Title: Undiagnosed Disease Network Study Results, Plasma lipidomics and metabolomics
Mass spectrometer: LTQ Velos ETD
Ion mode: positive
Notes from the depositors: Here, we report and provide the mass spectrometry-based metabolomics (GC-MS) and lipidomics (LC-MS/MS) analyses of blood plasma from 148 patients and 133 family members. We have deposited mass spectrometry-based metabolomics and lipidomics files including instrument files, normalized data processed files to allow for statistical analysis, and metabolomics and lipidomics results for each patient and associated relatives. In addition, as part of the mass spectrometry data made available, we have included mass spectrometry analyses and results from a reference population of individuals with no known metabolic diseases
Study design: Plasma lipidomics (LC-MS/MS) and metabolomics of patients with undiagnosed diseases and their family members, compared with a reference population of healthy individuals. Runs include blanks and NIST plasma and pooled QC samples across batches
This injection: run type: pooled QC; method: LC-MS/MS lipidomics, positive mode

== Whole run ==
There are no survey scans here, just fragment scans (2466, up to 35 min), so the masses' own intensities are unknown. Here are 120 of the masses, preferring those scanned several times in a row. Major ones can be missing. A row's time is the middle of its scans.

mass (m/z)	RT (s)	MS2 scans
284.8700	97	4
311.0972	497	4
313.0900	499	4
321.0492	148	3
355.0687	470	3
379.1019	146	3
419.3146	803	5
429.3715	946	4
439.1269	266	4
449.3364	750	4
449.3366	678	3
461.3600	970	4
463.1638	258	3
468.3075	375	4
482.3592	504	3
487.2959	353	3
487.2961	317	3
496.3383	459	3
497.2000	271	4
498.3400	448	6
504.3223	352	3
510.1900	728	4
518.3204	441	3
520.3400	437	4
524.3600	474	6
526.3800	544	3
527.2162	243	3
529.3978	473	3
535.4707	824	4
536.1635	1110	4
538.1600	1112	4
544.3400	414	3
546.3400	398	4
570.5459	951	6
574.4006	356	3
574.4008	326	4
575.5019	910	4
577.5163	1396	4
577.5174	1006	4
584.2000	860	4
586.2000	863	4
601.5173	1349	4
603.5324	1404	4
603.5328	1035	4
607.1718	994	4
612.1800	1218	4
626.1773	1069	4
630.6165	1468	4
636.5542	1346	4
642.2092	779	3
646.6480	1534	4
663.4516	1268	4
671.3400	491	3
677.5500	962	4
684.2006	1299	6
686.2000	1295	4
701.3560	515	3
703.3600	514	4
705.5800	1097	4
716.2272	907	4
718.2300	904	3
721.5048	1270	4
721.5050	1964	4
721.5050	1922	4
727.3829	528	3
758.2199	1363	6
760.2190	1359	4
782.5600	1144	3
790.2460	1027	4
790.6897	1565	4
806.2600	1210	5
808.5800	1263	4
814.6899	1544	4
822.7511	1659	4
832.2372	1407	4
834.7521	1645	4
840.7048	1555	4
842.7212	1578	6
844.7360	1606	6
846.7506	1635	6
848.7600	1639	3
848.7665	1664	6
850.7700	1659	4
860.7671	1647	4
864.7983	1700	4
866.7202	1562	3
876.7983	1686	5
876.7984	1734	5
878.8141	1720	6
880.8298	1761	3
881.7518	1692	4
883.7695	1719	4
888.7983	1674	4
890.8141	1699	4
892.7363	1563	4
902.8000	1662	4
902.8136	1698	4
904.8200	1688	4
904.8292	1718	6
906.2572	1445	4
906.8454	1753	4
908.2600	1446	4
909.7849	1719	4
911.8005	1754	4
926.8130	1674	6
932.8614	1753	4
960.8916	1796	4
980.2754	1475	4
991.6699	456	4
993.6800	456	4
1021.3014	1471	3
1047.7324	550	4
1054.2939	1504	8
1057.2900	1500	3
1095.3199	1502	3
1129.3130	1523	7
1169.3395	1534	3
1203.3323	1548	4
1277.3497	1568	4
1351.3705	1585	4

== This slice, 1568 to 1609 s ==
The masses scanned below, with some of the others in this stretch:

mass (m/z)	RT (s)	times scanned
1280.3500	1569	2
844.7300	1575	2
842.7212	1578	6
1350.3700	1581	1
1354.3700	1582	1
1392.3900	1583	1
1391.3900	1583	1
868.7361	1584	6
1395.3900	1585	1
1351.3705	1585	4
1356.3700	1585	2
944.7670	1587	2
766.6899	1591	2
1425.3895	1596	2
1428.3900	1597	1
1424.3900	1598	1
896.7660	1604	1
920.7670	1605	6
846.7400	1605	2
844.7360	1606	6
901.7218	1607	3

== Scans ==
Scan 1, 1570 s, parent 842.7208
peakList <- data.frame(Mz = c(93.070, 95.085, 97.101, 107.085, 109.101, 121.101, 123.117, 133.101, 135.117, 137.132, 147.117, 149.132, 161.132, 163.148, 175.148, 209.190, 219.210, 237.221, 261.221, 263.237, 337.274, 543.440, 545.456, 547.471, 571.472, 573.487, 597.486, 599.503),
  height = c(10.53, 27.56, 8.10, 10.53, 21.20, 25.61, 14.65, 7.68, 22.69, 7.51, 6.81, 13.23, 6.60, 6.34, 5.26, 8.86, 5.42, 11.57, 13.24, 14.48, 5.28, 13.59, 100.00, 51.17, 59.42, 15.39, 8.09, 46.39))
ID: Level 3: TG 50:5 | C53H92O6 | [M+NH4]+.
Peaks: 93.070: C7H9+ | 95.085: C7H11+ | 97.101: C7H13+ | 107.085: C8H11+ | 109.101: C8H13+ | 121.101: C9H13+ | 123.117: C9H15+ | 133.101: C10H13+ | 135.117: C10H15+ | 137.132: C10H17+ | 147.117: C11H15+ | 149.132: C11H17+ | 161.132: C12H17+ | 163.148: C12H19+ | 175.148: C13H19+ | 209.190: C14H25O+ | 219.210: C16H27+ | 237.221: C16H29O+ | 261.221: C18H29O+ | 263.237: C18H31O+ | 337.274: C21H37O3+ | 543.440: C35H59O4+ | 545.456: C35H61O4+ | 547.471: C35H63O4+ | 571.472: C37H63O4+ | 573.487: C37H65O4+ | 597.486: C39H65O4+ | 599.503: C39H67O4+

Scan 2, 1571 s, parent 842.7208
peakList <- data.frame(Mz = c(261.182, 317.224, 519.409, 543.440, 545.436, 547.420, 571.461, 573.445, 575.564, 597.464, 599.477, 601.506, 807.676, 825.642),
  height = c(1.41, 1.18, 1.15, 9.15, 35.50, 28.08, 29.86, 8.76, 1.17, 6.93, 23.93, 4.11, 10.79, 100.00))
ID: Tentative composition C53H96NO6+. Some main peaks are unassigned, so the spectrum may be mixed.

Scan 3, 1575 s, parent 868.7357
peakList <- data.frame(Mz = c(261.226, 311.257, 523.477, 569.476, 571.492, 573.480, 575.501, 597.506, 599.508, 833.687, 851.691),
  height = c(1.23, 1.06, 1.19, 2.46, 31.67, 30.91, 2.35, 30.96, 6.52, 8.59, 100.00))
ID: Composition C55H98NO6+; not identified further. Some main peaks are unassigned, so the spectrum may be mixed.

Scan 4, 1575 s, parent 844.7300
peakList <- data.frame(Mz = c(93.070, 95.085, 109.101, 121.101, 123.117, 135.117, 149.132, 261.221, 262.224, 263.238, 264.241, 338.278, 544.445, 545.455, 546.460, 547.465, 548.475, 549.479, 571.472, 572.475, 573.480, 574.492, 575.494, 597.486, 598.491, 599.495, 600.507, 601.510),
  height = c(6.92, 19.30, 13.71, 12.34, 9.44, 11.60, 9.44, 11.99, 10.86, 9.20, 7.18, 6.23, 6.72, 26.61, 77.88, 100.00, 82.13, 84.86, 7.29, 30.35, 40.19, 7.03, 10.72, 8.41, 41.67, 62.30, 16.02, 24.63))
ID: Tentative composition C53H96NO6+. What was isolated is the M+2 isotope of that ion.

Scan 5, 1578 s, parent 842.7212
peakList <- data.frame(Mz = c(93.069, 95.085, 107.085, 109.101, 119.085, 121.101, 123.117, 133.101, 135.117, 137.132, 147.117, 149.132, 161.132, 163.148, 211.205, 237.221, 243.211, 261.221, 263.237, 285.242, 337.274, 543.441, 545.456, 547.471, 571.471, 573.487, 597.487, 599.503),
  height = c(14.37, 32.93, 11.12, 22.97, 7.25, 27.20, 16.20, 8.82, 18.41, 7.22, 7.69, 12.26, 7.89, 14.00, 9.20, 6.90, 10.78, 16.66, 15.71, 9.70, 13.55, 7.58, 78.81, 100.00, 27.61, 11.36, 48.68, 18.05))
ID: Lipid: TG 50:5 (C53H92O6, [M+NH4]+). Sum composition; the individual chains are not resolved.
Peaks: 93.069: C7H9+ | 95.085: C7H11+ | 107.085: C8H11+ | 109.101: C8H13+ | 119.085: C9H11+ | 121.101: C9H13+ | 123.117: C9H15+ | 133.101: C10H13+ | 135.117: C10H15+ | 137.132: C10H17+ | 147.117: C11H15+ | 149.132: C11H17+ | 161.132: C12H17+ | 163.148: C12H19+ | 211.205: C14H27O+ | 237.221: C16H29O+ | 243.211: C18H27+ | 261.221: C18H29O+ | 263.237: C18H31O+ | 285.242: C17H33O3+ | 337.274: C21H37O3+ | 543.441: C35H59O4+ | 545.456: C35H61O4+ | 547.471: C35H63O4+ | 571.471: C37H63O4+ | 573.487: C37H65O4+ | 597.487: C39H65O4+ | 599.503: C39H67O4+

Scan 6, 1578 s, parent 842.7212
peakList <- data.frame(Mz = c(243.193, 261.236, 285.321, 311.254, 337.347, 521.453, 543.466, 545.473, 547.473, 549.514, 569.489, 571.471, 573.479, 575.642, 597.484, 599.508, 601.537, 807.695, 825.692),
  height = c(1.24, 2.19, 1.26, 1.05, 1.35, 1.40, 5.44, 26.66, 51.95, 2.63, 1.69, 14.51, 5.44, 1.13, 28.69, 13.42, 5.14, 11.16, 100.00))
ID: triacylglycerol; TG 50:5; C53H92O6; [M+NH4]+.
Peaks: 547.473: C35H63O4+ | 571.471: C37H63O4+ | 597.484: C39H65O4+ | 601.537: C36H73O6+ | 825.692: C53H93O6+ (loss of NH3)

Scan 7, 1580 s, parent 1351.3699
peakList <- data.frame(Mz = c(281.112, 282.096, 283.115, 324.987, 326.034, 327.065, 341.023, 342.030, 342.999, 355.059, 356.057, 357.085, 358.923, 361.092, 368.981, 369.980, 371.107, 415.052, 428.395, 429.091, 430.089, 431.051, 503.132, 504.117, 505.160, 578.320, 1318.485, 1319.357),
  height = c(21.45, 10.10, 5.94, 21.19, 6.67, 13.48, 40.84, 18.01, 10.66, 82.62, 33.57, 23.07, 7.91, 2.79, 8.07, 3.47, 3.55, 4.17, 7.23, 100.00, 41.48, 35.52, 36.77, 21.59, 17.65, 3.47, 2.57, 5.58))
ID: Reads as siloxane background ion. A better scan would help confirm this.

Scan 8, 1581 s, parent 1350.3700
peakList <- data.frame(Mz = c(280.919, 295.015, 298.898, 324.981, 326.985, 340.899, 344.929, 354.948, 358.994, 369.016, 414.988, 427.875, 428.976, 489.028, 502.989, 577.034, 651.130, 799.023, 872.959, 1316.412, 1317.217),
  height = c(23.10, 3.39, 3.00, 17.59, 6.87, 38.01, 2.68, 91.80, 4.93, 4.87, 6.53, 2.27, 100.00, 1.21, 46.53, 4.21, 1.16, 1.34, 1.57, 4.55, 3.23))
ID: Reads as siloxane background ion. A better scan would help confirm this.

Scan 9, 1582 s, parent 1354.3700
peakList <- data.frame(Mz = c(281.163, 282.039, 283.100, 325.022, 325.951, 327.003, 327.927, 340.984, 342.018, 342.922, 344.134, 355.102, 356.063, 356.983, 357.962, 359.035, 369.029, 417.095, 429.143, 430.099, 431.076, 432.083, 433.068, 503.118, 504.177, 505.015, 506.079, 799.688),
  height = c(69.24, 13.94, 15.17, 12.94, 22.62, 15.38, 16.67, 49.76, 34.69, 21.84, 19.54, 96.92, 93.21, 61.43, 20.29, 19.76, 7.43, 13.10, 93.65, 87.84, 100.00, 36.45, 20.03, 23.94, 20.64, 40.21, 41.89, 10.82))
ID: Reads as siloxane background ion. A better scan would help confirm this.

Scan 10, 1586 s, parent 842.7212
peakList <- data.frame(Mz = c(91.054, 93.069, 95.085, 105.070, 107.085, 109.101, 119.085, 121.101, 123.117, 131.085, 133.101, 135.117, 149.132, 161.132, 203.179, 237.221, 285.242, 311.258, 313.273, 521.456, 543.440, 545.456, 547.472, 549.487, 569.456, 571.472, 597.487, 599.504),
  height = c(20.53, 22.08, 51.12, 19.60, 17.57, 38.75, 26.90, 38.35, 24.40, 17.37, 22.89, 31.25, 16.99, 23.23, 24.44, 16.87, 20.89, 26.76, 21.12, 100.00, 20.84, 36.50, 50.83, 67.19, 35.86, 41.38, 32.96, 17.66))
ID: Lipid: TG 50:5 (C53H92O6, [M+NH4]+).
Peaks: 91.054: C7H7+ | 93.069: C7H9+ | 95.085: C7H11+ | 105.070: C8H9+ | 107.085: C8H11+ | 109.101: C8H13+ | 119.085: C9H11+ | 121.101: C9H13+ | 123.117: C9H15+ | 131.085: C10H11+ | 133.101: C10H13+ | 135.117: C10H15+ | 149.132: C11H17+ | 161.132: C12H17+ | 203.179: C15H23+ | 237.221: C16H29O+ | 285.242: C17H33O3+ | 311.258: C19H35O3+ | 313.273: C19H37O3+ | 521.456: C33H61O4+ | 543.440: C35H59O4+ | 545.456: C35H61O4+ | 547.472: C35H63O4+ | 549.487: C35H65O4+ | 569.456: C37H61O4+ | 571.472: C37H63O4+ | 597.487: C39H65O4+ | 599.504: C39H67O4+

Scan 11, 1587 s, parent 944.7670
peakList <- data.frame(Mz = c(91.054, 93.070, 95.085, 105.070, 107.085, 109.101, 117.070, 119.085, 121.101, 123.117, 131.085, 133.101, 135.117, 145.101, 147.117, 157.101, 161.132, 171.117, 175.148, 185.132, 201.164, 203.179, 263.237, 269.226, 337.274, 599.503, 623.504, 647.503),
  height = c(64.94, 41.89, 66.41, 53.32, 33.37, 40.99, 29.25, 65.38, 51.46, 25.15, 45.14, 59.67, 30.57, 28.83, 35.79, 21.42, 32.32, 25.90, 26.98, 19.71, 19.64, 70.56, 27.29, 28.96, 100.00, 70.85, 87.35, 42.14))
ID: Lipid: TG 58:10 (C61H98O6, [M+NH4]+).
Peaks: 91.054: C7H7+ | 93.070: C7H9+ | 95.085: C7H11+ | 105.070: C8H9+ | 107.085: C8H11+ | 109.101: C8H13+ | 117.070: C9H9+ | 119.085: C9H11+ | 121.101: C9H13+ | 123.117: C9H15+ | 131.085: C10H11+ | 133.101: C10H13+ | 135.117: C10H15+ | 145.101: C11H13+ | 147.117: C11H15+ | 157.101: C12H13+ | 161.132: C12H17+ | 171.117: C13H15+ | 175.148: C13H19+ | 185.132: C14H17+ | 201.164: C15H21+ | 203.179: C15H23+ | 263.237: C18H31O+ | 269.226: C20H29+ | 337.274: C21H37O3+ | 599.503: C39H67O4+ | 623.504: C41H67O4+ | 647.503: C43H67O4+

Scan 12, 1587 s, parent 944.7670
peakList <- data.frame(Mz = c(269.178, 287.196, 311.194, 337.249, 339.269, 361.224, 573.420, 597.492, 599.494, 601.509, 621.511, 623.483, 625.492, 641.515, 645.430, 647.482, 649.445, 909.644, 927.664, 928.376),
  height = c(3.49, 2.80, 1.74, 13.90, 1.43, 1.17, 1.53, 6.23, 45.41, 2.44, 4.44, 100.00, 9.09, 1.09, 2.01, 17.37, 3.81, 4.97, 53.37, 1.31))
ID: Composition C61H102NO6+; not identified further. Some main peaks are unassigned, so the spectrum may be mixed.

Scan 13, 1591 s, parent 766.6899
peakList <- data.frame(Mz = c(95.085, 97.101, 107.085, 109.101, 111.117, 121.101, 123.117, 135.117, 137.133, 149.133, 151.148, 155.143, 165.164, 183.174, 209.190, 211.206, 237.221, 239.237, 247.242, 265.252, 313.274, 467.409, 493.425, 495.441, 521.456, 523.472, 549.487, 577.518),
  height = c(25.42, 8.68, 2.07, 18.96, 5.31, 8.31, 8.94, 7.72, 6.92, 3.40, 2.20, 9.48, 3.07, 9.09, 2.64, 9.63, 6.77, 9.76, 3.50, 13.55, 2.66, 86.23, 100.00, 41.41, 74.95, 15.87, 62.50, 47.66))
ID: Level 3: TG 44:1 | C47H88O6 | [M+NH4]+.
Peaks: 95.085: C7H11+ | 97.101: C7H13+ | 109.101: C8H13+ | 111.117: C8H15+ | 121.101: C9H13+ | 123.117: C9H15+ | 135.117: C10H15+ | 137.133: C10H17+ | 155.143: C10H19O+ | 183.174: C12H23O+ | 211.206: C14H27O+ | 237.221: C16H29O+ | 239.237: C16H31O+ | 265.252: C18H33O+ | 467.409: C29H55O4+ | 493.425: C31H57O4+ | 495.441: C31H59O4+ | 521.456: C33H61O4+ | 523.472: C33H63O4+ | 549.487: C35H65O4+ | 577.518: C37H69O4+

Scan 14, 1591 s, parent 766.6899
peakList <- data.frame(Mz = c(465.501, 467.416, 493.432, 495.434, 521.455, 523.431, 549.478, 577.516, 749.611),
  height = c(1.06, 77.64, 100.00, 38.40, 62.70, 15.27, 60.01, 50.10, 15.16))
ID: Composition C47H92NO6+; not identified further. A better scan would help confirm this.

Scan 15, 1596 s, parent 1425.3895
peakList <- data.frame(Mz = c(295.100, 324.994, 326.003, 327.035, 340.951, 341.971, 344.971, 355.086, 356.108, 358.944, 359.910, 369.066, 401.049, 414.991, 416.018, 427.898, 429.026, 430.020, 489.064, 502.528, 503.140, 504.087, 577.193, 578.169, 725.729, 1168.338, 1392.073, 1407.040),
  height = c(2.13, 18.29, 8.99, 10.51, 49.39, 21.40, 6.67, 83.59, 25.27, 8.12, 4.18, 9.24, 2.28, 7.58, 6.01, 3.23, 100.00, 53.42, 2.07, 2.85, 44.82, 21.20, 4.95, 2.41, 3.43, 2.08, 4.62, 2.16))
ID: Reads as siloxane background ion. A better scan would help confirm this.

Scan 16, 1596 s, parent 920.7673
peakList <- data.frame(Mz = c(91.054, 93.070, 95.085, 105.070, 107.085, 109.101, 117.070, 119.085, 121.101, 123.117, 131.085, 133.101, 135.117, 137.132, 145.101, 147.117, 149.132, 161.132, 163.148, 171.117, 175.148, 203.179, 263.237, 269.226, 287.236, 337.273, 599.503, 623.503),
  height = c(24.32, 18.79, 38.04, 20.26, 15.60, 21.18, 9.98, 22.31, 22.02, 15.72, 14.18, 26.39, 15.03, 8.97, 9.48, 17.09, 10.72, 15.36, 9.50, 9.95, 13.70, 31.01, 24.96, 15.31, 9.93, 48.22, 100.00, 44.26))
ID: triacylglycerol; TG 56:8; C59H98O6; [M+NH4]+.
Peaks: 91.054: C7H7+ | 93.070: C7H9+ | 95.085: C7H11+ | 105.070: C8H9+ | 107.085: C8H11+ | 109.101: C8H13+ | 117.070: C9H9+ | 119.085: C9H11+ | 121.101: C9H13+ | 123.117: C9H15+ | 131.085: C10H11+ | 133.101: C10H13+ | 135.117: C10H15+ | 137.132: C10H17+ | 145.101: C11H13+ | 147.117: C11H15+ | 149.132: C11H17+ | 161.132: C12H17+ | 163.148: C12H19+ | 171.117: C13H15+ | 175.148: C13H19+ | 203.179: C15H23+ | 263.237: C18H31O+ | 269.226: C20H29+ | 287.236: C20H31O+ | 337.273: C21H37O3+ | 599.503: C39H67O4+ | 623.503: C41H67O4+

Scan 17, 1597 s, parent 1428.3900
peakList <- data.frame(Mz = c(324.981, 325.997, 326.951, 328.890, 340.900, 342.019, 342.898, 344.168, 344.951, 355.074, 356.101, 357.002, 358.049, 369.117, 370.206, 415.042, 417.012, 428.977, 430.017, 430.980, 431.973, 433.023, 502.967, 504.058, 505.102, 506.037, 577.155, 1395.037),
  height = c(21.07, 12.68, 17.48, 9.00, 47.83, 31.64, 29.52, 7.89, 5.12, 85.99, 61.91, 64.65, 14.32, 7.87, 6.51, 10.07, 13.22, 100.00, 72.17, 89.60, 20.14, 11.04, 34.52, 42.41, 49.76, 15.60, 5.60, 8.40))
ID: Reads as siloxane background ion. A better scan would help confirm this.

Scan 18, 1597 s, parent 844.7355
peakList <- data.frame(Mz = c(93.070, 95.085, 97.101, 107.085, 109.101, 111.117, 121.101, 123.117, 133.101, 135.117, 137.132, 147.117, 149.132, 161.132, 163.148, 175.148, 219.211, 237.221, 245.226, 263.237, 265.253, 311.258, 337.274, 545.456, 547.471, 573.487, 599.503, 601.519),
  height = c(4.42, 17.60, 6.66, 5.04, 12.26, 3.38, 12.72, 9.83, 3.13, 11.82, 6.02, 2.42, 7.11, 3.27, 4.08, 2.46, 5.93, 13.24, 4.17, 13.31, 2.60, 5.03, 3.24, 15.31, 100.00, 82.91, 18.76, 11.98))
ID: Lipid: TG 50:4 (C53H94O6, [M+NH4]+).
Peaks: 93.070: C7H9+ | 95.085: C7H11+ | 97.101: C7H13+ | 107.085: C8H11+ | 109.101: C8H13+ | 121.101: C9H13+ | 123.117: C9H15+ | 135.117: C10H15+ | 137.132: C10H17+ | 149.132: C11H17+ | 163.148: C12H19+ | 219.211: C16H27+ | 237.221: C16H29O+ | 245.226: C18H29+ | 263.237: C18H31O+ | 311.258: C19H35O3+ | 545.456: C35H61O4+ | 547.471: C35H63O4+ | 573.487: C37H65O4+ | 599.503: C39H67O4+ | 601.519: C39H69O4+

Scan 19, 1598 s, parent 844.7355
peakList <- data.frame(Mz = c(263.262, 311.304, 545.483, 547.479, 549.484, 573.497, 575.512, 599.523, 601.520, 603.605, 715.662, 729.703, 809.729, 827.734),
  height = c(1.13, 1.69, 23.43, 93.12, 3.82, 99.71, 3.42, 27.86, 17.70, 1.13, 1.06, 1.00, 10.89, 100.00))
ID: Composition C53H98NO6+; not identified further. Likely class: Glycerolipids.
Peaks: 599.523: C36H71O6+ | 601.520: C39H69O4+ | 827.734: C53H97NO5+•

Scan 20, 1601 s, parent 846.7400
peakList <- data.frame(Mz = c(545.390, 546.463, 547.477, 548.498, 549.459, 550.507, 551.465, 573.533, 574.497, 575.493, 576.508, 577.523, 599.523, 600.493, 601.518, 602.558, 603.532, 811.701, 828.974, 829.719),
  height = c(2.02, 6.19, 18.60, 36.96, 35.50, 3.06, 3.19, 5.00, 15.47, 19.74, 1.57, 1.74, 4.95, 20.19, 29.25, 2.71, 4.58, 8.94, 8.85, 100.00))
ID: Tentative composition C53H98NO6+. What was isolated is the M+2 isotope of that ion.

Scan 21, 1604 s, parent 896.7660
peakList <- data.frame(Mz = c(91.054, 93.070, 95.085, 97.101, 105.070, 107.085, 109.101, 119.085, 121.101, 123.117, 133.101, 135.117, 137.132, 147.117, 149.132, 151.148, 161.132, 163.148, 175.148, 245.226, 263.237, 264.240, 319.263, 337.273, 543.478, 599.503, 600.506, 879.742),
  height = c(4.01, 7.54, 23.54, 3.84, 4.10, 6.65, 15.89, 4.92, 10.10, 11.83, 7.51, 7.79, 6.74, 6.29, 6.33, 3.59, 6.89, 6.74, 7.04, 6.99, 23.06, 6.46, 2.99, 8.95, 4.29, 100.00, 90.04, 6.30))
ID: [M+NH4]+ of TG 54:6, C57H98O6 (rule-based lipid annotation).
Peaks: 91.054: C7H7+ | 93.070: C7H9+ | 95.085: C7H11+ | 105.070: C8H9+ | 107.085: C8H11+ | 109.101: C8H13+ | 119.085: C9H11+ | 121.101: C9H13+ | 123.117: C9H15+ | 133.101: C10H13+ | 135.117: C10H15+ | 137.132: C10H17+ | 147.117: C11H15+ | 149.132: C11H17+ | 161.132: C12H17+ | 163.148: C12H19+ | 175.148: C13H19+ | 245.226: C18H29+ | 263.237: C18H31O+ | 337.273: C21H37O3+ | 543.478: C36H63O3+ | 599.503: C39H67O4+ | 879.742: C57H99O6+ (loss of NH3)

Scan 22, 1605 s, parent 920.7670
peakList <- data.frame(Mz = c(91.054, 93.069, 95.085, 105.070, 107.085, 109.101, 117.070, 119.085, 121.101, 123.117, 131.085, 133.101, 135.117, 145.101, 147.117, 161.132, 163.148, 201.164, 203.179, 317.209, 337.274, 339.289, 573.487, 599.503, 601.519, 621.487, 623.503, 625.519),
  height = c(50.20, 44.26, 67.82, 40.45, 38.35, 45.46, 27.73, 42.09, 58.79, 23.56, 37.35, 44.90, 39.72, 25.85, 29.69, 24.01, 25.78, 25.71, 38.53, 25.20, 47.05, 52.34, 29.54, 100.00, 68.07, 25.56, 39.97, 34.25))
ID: [M+NH4]+ of TG 56:8, C59H98O6 (rule-based lipid annotation).
Peaks: 91.054: C7H7+ | 93.069: C7H9+ | 95.085: C7H11+ | 105.070: C8H9+ | 107.085: C8H11+ | 109.101: C8H13+ | 117.070: C9H9+ | 119.085: C9H11+ | 121.101: C9H13+ | 123.117: C9H15+ | 131.085: C10H11+ | 133.101: C10H13+ | 135.117: C10H15+ | 145.101: C11H13+ | 147.117: C11H15+ | 161.132: C12H17+ | 163.148: C12H19+ | 201.164: C15H21+ | 203.179: C15H23+ | 337.274: C21H37O3+ | 339.289: C21H39O3+ | 573.487: C37H65O4+ | 599.503: C39H67O4+ | 601.519: C39H69O4+ | 621.487: C41H65O4+ | 623.503: C41H67O4+ | 625.519: C41H69O4+

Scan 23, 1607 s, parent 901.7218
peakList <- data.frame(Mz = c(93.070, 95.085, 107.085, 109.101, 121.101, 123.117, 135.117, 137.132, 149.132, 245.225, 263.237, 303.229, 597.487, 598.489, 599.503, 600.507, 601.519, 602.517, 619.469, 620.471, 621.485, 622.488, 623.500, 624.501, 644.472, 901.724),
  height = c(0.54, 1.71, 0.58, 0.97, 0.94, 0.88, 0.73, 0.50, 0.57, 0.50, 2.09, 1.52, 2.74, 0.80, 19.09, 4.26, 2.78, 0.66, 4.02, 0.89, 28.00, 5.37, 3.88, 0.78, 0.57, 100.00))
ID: Comes out with scan 21, and together they fit one molecule, C57H98O6, as [M+NH4]+ there and [M+Na]+ here. So this ion is probably C57H98NaO6+.
Peaks: 95.085: C7H11+ | 263.237: C18H31O+ | 303.229: C18H32NaO2+ | 597.487: C39H65O4+ | 599.503: C39H67O4+ | 601.519: C39H69O4+ | 901.724: C57H98NaO6+ (precursor)

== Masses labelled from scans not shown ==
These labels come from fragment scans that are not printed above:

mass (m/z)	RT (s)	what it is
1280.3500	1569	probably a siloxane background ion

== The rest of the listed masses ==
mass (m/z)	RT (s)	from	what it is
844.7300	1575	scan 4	perhaps an isotope peak of C53H96NO6+
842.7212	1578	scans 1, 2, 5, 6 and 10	TG 50:5, C53H92O6 [M+NH4]+
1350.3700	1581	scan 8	probably a siloxane background ion
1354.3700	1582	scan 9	probably a siloxane background ion
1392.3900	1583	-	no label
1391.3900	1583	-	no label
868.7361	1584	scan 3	probably C55H98NO6+ (the spectrum may be mixed)
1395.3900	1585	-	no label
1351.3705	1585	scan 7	probably a siloxane background ion
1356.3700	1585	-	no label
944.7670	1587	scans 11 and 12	TG 58:10, C61H98O6 [M+NH4]+
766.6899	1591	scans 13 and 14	TG 44:1, C47H88O6 [M+NH4]+
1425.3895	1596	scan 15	probably a siloxane background ion
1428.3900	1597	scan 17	probably a siloxane background ion
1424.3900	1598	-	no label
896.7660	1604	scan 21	TG 54:6, C57H98O6 [M+NH4]+
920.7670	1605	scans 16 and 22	TG 56:8, C59H98O6 [M+NH4]+
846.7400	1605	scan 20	perhaps an isotope peak of C53H98NO6+
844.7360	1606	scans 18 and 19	TG 50:4, C53H94O6 [M+NH4]+
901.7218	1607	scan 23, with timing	probably [M+Na]+ of the molecule that gives 896.7660 (TG 54:6)

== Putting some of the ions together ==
- At 1604 s, 2 masses probably come from one molecule, TG 54:6 (C57H98O6): 896.7660 [M+NH4]+ and 901.7218 [M+Na]+.